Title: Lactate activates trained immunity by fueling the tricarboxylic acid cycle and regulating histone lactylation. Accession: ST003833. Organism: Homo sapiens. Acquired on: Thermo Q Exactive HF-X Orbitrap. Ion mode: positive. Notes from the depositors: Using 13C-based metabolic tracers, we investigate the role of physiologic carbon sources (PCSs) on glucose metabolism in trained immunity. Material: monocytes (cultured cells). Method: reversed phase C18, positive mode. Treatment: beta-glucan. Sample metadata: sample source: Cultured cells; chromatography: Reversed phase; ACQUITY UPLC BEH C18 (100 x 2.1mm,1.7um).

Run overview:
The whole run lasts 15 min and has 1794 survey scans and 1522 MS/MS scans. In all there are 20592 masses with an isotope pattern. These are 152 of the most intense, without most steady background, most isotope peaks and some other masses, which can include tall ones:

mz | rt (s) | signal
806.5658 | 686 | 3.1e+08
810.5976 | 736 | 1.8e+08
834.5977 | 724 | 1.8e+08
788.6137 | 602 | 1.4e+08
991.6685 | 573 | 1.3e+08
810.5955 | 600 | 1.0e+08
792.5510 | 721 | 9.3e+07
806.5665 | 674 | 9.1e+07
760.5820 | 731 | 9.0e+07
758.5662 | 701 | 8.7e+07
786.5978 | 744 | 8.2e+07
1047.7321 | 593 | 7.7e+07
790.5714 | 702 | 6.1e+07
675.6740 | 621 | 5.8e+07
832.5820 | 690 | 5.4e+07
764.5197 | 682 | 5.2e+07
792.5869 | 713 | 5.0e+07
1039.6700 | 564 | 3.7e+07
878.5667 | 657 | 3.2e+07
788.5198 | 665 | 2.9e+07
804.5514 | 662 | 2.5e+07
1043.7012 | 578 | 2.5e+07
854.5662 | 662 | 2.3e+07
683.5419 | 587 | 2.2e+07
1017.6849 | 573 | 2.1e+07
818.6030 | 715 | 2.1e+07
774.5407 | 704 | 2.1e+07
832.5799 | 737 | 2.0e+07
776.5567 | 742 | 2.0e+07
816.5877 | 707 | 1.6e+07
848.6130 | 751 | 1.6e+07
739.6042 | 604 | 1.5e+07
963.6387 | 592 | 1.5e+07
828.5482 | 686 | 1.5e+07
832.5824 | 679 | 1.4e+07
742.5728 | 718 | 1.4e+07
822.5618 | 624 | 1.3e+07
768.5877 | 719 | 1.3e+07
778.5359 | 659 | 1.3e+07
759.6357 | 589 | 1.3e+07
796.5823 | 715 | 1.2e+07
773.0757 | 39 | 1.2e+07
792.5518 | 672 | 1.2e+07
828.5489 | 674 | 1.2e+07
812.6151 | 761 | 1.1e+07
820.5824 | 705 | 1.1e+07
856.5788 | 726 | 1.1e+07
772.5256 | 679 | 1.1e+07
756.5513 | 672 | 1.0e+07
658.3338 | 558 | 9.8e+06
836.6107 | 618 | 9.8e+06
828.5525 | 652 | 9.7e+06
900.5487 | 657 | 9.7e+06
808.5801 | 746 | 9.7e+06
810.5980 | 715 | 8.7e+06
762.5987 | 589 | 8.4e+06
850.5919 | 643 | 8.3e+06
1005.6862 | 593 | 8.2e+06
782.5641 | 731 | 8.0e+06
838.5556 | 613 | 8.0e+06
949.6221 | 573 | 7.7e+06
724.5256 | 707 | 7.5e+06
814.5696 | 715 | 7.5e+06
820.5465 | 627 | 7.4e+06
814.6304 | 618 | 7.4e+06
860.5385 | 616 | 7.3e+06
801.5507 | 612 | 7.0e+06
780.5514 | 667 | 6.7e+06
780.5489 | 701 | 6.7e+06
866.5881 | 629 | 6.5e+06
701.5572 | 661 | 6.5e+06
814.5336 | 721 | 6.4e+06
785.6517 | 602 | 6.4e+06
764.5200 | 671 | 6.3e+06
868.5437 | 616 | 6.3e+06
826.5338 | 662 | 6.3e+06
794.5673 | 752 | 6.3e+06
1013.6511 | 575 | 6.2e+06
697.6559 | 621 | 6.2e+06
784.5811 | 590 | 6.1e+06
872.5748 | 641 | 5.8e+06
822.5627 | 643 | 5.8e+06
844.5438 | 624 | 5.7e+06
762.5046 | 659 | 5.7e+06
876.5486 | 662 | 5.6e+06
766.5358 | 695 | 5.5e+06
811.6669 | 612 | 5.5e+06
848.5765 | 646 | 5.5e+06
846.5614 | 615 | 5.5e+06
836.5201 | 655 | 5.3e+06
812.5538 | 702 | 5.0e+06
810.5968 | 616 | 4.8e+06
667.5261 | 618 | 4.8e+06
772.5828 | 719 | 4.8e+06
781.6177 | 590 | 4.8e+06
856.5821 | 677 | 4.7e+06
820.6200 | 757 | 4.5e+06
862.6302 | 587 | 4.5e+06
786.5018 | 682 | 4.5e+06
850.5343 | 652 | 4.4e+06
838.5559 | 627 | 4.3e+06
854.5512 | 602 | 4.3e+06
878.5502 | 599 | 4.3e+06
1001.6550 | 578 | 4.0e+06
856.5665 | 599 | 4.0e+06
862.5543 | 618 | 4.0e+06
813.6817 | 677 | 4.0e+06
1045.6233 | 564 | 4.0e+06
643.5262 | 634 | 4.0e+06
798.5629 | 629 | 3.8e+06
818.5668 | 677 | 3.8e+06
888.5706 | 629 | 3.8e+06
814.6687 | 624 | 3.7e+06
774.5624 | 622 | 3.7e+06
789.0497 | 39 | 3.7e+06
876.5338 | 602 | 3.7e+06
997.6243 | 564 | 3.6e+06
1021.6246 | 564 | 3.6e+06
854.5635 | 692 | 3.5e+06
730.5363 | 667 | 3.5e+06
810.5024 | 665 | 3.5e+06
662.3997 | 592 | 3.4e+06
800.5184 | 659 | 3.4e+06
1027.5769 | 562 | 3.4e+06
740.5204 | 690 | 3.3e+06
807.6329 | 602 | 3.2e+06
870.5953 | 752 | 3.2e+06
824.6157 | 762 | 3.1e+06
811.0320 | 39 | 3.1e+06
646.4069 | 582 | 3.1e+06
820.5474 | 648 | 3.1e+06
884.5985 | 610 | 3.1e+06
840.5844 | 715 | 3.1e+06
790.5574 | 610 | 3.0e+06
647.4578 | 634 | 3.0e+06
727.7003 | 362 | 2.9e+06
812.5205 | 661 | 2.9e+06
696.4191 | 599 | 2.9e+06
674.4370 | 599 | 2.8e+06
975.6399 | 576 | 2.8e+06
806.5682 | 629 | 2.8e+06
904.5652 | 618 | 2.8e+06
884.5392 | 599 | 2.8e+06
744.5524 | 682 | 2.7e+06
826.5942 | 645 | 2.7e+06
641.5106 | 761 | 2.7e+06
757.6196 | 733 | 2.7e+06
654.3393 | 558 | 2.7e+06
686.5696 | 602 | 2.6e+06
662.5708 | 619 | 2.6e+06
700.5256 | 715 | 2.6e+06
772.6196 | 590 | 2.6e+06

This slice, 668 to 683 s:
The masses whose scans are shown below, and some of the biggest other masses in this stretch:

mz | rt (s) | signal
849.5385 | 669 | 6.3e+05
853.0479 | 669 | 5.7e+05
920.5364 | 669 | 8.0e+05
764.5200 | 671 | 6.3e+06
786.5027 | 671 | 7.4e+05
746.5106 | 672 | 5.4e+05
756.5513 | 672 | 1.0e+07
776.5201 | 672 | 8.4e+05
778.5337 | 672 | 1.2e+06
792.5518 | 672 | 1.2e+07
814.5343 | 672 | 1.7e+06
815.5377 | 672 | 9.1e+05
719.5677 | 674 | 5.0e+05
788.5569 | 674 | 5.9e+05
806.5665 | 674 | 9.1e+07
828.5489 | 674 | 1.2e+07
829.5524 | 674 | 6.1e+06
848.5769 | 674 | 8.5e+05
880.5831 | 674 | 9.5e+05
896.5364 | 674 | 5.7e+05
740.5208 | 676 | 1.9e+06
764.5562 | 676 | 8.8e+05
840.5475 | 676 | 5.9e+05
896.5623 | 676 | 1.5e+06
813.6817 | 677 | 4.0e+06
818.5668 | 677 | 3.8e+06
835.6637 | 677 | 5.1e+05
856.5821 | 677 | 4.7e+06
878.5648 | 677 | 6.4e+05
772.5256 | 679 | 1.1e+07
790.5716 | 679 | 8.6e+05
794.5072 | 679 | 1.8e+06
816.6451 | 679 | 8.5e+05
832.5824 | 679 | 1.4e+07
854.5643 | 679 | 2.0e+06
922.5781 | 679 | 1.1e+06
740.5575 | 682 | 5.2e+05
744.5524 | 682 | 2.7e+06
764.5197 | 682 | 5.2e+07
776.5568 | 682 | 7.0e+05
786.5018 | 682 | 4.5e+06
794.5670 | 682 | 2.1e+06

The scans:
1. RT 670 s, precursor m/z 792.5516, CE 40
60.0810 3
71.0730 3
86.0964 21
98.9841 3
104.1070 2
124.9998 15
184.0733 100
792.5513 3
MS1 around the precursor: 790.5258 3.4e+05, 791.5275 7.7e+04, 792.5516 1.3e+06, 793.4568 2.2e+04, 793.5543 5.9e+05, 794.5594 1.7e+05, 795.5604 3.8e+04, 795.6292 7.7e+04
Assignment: Composition C45H79NO8P+; not identified further. Likely class: Glycerophospholipids.
Assigned peaks:
- m/z 792.5513 C45H79NO8P+ precursor
- m/z 86.0964 C5H12N+

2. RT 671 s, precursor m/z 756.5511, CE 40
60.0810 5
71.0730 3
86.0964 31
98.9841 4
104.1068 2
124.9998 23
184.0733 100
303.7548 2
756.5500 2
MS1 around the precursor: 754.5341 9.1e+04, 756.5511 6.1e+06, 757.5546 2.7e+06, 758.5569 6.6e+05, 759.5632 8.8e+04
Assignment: Level 3: PC 34:3 | C42H78NO8P | [M+H]+.
Assigned peaks:
- m/z 756.5500 C42H79NO8P+ precursor
- m/z 98.9841 H4O4P+
- m/z 86.0964 C5H12N+
- m/z 60.0810 C3H10N+

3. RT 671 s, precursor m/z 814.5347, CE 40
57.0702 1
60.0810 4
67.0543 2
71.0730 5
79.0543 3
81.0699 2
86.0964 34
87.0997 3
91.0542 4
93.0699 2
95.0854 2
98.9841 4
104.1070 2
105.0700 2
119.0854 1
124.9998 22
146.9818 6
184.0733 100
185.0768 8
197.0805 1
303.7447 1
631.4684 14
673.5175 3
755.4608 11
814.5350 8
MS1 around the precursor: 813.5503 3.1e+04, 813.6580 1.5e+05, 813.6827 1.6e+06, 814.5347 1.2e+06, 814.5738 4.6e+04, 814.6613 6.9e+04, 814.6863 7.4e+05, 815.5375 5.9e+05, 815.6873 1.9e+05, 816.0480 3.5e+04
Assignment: Tentative composition C45H78NNaO8P+.
Assigned peaks:
- m/z 814.5350 C45H78NNaO8P+ precursor
- m/z 755.4608 C42H69NaO8P+ (C3H9N lost)
- m/z 146.9818 C2H5NaO4P+
- m/z 86.0964 C5H12N+
- m/z 60.0810 C3H10N+

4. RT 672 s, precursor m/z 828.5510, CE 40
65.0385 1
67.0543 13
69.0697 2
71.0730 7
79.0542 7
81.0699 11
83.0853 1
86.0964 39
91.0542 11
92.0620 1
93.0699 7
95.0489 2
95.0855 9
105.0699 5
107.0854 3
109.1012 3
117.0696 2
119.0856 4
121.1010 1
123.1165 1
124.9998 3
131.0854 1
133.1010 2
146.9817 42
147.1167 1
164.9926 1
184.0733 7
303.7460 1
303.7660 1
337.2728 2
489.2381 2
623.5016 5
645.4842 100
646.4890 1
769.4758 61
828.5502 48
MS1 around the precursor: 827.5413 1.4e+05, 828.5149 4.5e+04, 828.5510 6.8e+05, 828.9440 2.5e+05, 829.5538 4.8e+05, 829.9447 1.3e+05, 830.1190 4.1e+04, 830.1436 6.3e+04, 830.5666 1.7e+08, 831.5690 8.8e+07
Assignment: Likely formula C46H80NO8P ([M+Na]+, ion C46H80NNaO8P+). Likely class: Glycerophospholipids.
Assigned peaks:
- m/z 828.5502 C46H80NNaO8P+ precursor
- m/z 769.4758 C43H71NaO8P+ (C3H9N lost)
- m/z 146.9817 C2H5NaO4P+
- m/z 105.0699 C8H9+
- m/z 95.0855 C7H11+
- m/z 93.0699 C7H9+
- m/z 91.0542 C7H7+
- m/z 86.0964 C5H12N+
- m/z 81.0699 C6H9+
- m/z 79.0542 C6H7+
- m/z 67.0543 C5H7+

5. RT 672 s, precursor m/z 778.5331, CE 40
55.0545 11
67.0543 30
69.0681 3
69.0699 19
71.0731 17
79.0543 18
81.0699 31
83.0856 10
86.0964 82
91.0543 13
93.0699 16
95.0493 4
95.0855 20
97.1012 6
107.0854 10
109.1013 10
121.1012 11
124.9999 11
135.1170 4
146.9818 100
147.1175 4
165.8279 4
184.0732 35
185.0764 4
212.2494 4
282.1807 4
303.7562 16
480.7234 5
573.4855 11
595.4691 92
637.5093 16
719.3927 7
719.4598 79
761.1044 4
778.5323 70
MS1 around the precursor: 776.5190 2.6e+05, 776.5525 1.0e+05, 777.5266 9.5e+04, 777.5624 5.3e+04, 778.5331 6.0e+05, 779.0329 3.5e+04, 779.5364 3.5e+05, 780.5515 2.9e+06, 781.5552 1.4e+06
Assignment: Comes out with scan 2, and together they fit one molecule, C42H78NO8P, as [M+H]+ there and [M+Na]+ here. The ion is then C42H78NNaO8P+.
Assigned peaks:
- m/z 778.5323 C42H78NNaO8P+ precursor
- m/z 719.4598 C39H69NaO8P+ (C3H9N lost)
- m/z 146.9818 C2H5NaO4P+
- m/z 135.1170 C10H15+
- m/z 121.1012 C9H13+
- m/z 109.1013 C8H13+
- m/z 107.0854 C8H11+
- m/z 97.1012 C7H13+
- m/z 95.0855 C7H11+
- m/z 95.0493 C6H7O+
- m/z 93.0699 C7H9+
- m/z 91.0543 C7H7+
- m/z 86.0964 C5H12N+
- m/z 83.0856 C6H11+
- m/z 81.0699 C6H9+
- m/z 79.0543 C6H7+
- m/z 69.0699 C5H9+
- m/z 67.0543 C5H7+
- m/z 55.0545 C4H7+

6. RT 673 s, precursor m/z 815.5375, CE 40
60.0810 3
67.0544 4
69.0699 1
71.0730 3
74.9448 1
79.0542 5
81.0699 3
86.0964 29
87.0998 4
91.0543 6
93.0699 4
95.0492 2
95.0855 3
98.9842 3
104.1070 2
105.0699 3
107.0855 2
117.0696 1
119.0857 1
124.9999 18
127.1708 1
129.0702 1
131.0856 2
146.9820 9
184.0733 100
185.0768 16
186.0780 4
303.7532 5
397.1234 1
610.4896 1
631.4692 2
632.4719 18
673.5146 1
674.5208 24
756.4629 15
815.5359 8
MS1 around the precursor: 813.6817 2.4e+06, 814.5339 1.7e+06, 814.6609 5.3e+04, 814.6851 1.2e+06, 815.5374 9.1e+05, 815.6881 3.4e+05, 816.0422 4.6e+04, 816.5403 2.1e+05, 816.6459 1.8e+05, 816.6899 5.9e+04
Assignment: Losses from the precursor: C3H9N to 756.4629, C2H8NO4P to 674.5208. Low-mass fragments fit 91.0543 C7H7+, 86.0964 C5H12N+. Formula: undetermined. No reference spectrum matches.

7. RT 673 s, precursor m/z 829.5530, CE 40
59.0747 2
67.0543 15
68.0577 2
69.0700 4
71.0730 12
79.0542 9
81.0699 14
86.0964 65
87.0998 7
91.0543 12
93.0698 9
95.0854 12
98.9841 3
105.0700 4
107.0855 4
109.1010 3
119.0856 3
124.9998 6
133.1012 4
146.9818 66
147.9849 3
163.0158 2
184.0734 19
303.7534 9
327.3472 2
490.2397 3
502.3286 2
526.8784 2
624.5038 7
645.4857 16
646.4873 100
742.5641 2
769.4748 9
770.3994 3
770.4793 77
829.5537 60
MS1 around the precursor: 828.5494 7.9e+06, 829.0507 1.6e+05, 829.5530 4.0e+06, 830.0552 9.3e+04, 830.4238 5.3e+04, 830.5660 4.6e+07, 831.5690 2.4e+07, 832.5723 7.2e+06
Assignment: Likely the lipid PC 38:6 (C46H80NO8P, [M+Na]+). The selected precursor is its M+1 isotope peak.

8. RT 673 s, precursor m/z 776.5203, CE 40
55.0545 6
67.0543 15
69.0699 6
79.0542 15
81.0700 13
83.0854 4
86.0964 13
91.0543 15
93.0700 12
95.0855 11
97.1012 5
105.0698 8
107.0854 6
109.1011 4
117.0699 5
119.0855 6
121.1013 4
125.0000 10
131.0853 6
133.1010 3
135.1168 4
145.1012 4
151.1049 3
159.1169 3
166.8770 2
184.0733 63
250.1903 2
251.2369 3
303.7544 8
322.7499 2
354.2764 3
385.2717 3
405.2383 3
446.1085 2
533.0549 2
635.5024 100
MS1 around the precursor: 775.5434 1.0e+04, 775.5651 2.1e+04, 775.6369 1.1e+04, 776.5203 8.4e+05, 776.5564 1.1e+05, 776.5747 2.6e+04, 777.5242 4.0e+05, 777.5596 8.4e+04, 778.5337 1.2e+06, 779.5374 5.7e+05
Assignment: Composition C44H75NO8P+; not identified further.
Assigned peaks:
- m/z 635.5024 C42H67O4+
- m/z 135.1168 C10H15+
- m/z 131.0853 C10H11+
- m/z 121.1013 C9H13+
- m/z 119.0855 C9H11+
- m/z 117.0699 C9H9+
- m/z 107.0854 C8H11+
- m/z 105.0698 C8H9+
- m/z 97.1012 C7H13+
- m/z 95.0855 C7H11+
- m/z 93.0700 C7H9+
- m/z 91.0543 C7H7+
- m/z 86.0964 C5H12N+
- m/z 83.0854 C6H11+
- m/z 81.0700 C6H9+
- m/z 79.0542 C6H7+
- m/z 69.0699 C5H9+
- m/z 67.0543 C5H7+
- m/z 55.0545 C4H7+

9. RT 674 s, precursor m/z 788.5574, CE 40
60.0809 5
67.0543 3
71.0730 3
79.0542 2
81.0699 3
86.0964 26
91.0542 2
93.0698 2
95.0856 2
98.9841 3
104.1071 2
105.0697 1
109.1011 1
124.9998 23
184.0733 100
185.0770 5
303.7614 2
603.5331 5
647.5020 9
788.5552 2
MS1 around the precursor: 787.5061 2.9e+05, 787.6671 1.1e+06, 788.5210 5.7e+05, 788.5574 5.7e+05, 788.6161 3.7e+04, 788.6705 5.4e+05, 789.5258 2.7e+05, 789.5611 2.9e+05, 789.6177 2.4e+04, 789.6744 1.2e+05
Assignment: Elutes with scan 4, and the two masses fit one molecule, C46H80NO8P, as [M+Na]+ there and [M+H-H2O]+ here. From this scan alone: Tentative composition C44H80NNaO7P+. The spectrum may be mixed.
Assigned peaks:
- m/z 788.5552 C44H80NNaO7P+ precursor
- m/z 86.0964 C5H12N+
- m/z 60.0809 C3H10N+

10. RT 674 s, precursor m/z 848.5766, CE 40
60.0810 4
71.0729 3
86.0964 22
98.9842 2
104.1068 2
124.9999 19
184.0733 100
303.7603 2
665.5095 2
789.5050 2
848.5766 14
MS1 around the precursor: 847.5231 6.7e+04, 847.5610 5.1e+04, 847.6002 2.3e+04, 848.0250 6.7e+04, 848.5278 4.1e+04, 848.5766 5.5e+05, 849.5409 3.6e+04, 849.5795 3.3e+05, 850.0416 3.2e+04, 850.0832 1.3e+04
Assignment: Likely formula C48H82NO9P ([M+H]+, ion C48H83NO9P+).
Assigned peaks:
- m/z 848.5766 C48H83NO9P+ precursor
- m/z 86.0964 C5H12N+
- m/z 60.0810 C3H10N+

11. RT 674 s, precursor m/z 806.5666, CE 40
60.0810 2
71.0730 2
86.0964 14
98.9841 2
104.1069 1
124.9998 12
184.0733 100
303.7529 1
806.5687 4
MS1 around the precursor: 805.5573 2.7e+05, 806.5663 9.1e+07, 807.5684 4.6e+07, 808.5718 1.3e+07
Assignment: Appears at about the same time as scan 4, and the two masses fit one molecule, C46H80NO8P, as [M+Na]+ there and [M+H]+ here. phosphatidylcholine; PC 38:6; C46H80NO8P; [M+H]+. Only the total of carbons and double bonds is known.
Assigned peaks:
- m/z 806.5687 C46H81NO8P+ precursor
- m/z 86.0964 C5H12N+

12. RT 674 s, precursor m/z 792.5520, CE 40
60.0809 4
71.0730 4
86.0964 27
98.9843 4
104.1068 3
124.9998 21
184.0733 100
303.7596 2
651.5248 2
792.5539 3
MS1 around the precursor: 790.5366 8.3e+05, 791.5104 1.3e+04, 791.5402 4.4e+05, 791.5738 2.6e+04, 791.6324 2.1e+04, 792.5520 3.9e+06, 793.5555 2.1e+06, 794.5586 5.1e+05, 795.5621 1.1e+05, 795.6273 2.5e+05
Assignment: Composition C45H79NO8P+; not identified further. Likely class: Glycerophospholipids.
Assigned peaks:
- m/z 792.5539 C45H79NO8P+ precursor
- m/z 86.0964 C5H12N+

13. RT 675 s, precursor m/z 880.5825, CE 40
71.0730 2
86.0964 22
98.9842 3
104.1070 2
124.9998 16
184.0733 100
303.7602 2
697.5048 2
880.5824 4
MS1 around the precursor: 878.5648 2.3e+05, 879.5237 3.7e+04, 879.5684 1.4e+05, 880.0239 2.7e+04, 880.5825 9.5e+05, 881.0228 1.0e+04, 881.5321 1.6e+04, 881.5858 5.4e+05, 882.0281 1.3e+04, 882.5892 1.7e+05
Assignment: Level 3: PC 44:11 | C52H82NO8P | [M+H]+.
Assigned peaks:
- m/z 880.5824 C52H83NO8P+ precursor
- m/z 86.0964 C5H12N+

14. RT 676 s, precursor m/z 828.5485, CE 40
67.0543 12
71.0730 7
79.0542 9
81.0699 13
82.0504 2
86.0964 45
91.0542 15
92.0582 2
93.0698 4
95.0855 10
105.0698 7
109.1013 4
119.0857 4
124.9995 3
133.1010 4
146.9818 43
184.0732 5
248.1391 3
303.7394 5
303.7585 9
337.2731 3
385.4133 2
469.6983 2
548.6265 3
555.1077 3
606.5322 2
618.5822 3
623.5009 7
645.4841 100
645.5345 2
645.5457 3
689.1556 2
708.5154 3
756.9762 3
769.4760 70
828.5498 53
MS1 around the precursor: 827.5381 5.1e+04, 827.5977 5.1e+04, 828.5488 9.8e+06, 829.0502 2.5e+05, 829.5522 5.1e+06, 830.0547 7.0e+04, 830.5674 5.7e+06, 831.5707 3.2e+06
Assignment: Elutes with scan 11, and together they fit one molecule, C46H80NO8P, as [M+H]+ there and [M+Na]+ here. So this ion is probably C46H80NNaO8P+.
Assigned peaks:
- m/z 828.5498 C46H80NNaO8P+ precursor
- m/z 769.4760 C43H71NaO8P+ (C3H9N lost)
- m/z 146.9818 C2H5NaO4P+
- m/z 109.1013 C8H13+
- m/z 105.0698 C8H9+
- m/z 95.0855 C7H11+
- m/z 93.0698 C7H9+
- m/z 91.0542 C7H7+
- m/z 86.0964 C5H12N+
- m/z 81.0699 C6H9+
- m/z 79.0542 C6H7+
- m/z 67.0543 C5H7+

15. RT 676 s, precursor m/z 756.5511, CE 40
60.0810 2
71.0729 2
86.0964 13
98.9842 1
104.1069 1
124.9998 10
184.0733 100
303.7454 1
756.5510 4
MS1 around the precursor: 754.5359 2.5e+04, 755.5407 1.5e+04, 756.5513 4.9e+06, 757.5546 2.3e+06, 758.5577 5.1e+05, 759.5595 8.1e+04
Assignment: [M+H]+ of PC 34:3, C42H78NO8P (rule-based lipid annotation).
Assigned peaks:
- m/z 756.5510 C42H79NO8P+ precursor
- m/z 86.0964 C5H12N+

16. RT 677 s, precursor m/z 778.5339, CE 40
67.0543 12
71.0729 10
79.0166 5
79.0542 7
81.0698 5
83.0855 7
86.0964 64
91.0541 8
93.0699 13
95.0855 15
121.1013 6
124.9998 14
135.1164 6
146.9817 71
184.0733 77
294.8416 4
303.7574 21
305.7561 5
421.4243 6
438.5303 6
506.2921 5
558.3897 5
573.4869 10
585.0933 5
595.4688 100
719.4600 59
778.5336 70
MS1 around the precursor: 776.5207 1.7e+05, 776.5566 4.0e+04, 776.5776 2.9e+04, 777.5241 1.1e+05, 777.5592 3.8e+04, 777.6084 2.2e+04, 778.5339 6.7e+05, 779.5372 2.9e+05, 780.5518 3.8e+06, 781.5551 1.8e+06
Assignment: Appears at about the same time as scan 2, and the two masses fit one molecule, C42H78NO8P, as [M+H]+ there and [M+Na]+ here. That would make the ion C42H78NNaO8P+.
Assigned peaks:
- m/z 778.5336 C42H78NNaO8P+ precursor
- m/z 719.4600 C39H69NaO8P+ (C3H9N lost)
- m/z 146.9817 C2H5NaO4P+
- m/z 135.1164 C10H15+
- m/z 121.1013 C9H13+
- m/z 95.0855 C7H11+
- m/z 93.0699 C7H9+
- m/z 91.0541 C7H7+
- m/z 86.0964 C5H12N+
- m/z 83.0855 C6H11+
- m/z 81.0698 C6H9+
- m/z 79.0542 C6H7+
- m/z 67.0543 C5H7+

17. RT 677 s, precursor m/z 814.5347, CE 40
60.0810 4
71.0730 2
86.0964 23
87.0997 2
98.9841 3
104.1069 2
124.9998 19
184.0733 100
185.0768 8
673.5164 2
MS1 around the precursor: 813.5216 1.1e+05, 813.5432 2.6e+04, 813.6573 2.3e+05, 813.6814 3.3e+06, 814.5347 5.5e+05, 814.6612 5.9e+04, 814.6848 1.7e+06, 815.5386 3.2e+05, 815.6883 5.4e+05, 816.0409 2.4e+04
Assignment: Tentative composition C45H78NNaO8P+. The spectrum may be mixed.
Assigned peaks:
- m/z 86.0964 C5H12N+

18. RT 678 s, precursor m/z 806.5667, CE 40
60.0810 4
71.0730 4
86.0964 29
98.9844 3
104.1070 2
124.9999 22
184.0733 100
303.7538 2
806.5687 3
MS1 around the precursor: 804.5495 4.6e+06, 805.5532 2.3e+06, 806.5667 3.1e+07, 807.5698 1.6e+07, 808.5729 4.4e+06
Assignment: Elutes with scan 4, and the two masses fit one molecule, C46H80NO8P, as [M+Na]+ there and [M+H]+ here. Lipid: PC 38:6 (C46H80NO8P, [M+H]+). Sum composition; the individual chains are not resolved.
Assigned peaks:
- m/z 806.5687 C46H81NO8P+ precursor
- m/z 86.0964 C5H12N+

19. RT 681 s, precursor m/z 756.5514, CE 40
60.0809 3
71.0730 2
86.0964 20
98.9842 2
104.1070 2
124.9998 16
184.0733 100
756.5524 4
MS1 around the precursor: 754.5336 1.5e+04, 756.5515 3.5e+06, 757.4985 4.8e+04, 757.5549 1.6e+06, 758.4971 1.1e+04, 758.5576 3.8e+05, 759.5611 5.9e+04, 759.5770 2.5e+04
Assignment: Level 3: PC 34:3 | C42H78NO8P | [M+H]+.
Assigned peaks:
- m/z 756.5524 C42H79NO8P+ precursor
- m/z 86.0964 C5H12N+

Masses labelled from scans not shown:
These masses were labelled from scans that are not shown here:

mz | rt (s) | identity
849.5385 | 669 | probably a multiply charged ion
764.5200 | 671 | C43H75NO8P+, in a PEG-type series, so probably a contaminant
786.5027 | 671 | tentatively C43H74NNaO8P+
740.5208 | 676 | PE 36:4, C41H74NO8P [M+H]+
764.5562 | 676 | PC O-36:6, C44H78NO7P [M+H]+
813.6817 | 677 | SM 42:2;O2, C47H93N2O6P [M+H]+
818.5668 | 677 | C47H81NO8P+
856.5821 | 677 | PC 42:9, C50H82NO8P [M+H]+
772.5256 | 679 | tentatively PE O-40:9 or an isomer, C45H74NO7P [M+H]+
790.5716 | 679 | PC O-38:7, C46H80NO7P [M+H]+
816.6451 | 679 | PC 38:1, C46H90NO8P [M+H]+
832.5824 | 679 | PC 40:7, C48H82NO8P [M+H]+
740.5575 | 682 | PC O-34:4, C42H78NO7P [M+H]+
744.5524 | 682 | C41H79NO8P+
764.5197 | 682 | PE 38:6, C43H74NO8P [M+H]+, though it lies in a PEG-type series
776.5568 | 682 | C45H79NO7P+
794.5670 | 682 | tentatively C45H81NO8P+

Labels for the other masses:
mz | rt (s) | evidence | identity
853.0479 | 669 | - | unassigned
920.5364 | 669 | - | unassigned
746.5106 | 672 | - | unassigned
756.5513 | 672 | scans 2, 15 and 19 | PC 34:3, C42H78NO8P [M+H]+
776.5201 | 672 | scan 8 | C44H75NO8P+
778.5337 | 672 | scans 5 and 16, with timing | probably [M+Na]+ of the molecule that gives 756.5513 (PC 34:3)
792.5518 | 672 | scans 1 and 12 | C45H79NO8P+
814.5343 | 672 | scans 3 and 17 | tentatively C45H78NNaO8P+
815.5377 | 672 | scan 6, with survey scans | probably an isotope peak of 814.5343
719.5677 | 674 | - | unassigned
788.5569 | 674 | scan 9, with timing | tentatively C44H80NNaO7P+ (the spectrum may be mixed), though it may just be [M+H-H2O]+ of the molecule that gives 806.5665 (PC 38:6)
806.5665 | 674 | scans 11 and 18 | PC 38:6, C46H80NO8P [M+H]+
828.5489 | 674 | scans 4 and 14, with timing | probably [M+Na]+ of the molecule that gives 806.5665 (PC 38:6)
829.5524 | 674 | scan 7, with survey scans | probably an isotope peak of 828.5489
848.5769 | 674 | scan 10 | probably C48H82NO9P [M+H]+
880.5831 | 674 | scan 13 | PC 44:11, C52H82NO8P [M+H]+
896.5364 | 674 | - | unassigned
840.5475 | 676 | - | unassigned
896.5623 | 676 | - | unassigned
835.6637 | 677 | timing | probably [M+Na]+ of the molecule that gives 813.6817 (SM 42:2;O2)
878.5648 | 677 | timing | probably [M+Na]+ of the molecule that gives 856.5821 (PC 42:9)
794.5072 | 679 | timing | probably [M+Na]+ of the molecule that gives 772.5256 (tentatively PE O-40:9 or an isomer)
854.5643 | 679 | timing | probably [M+Na]+ of the molecule that gives 832.5824 (PC 40:7)
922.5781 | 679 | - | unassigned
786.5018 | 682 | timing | probably [M+Na]+ of the molecule that gives 764.5197 (PE 38:6), though it lies in a PEG-type series

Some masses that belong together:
- At 672 s, 2 masses probably come from one molecule, PC 34:3 (C42H78NO8P): 756.5513 [M+H]+ and 778.5337 [M+Na]+.
- At 674 s, 2 masses probably come from one molecule, PC 38:6 (C46H80NO8P): 806.5665 [M+H]+ and 828.5489 [M+Na]+.
- At 677 s, 2 masses probably come from one molecule, PC 42:9 (C50H82NO8P): 856.5821 [M+H]+ and 878.5648 [M+Na]+.
- At 677 s, 2 masses probably come from one molecule, SM 42:2;O2 (C47H93N2O6P): 813.6817 [M+H]+ and 835.6637 [M+Na]+.
- At 679 s, 2 masses probably come from one molecule, PC 40:7 (C48H82NO8P): 832.5824 [M+H]+ and 854.5643 [M+Na]+.
- At 679 s, 2 masses probably come from one molecule, tentatively PE O-40:9 or an isomer (C45H74NO7P): 772.5256 [M+H]+ and 794.5072 [M+Na]+.
- At 682 s, 2 masses probably come from one molecule, PE 38:6 (C43H74NO8P), though it lies in a PEG-type series: 764.5197 [M+H]+ and 786.5018 [M+Na]+.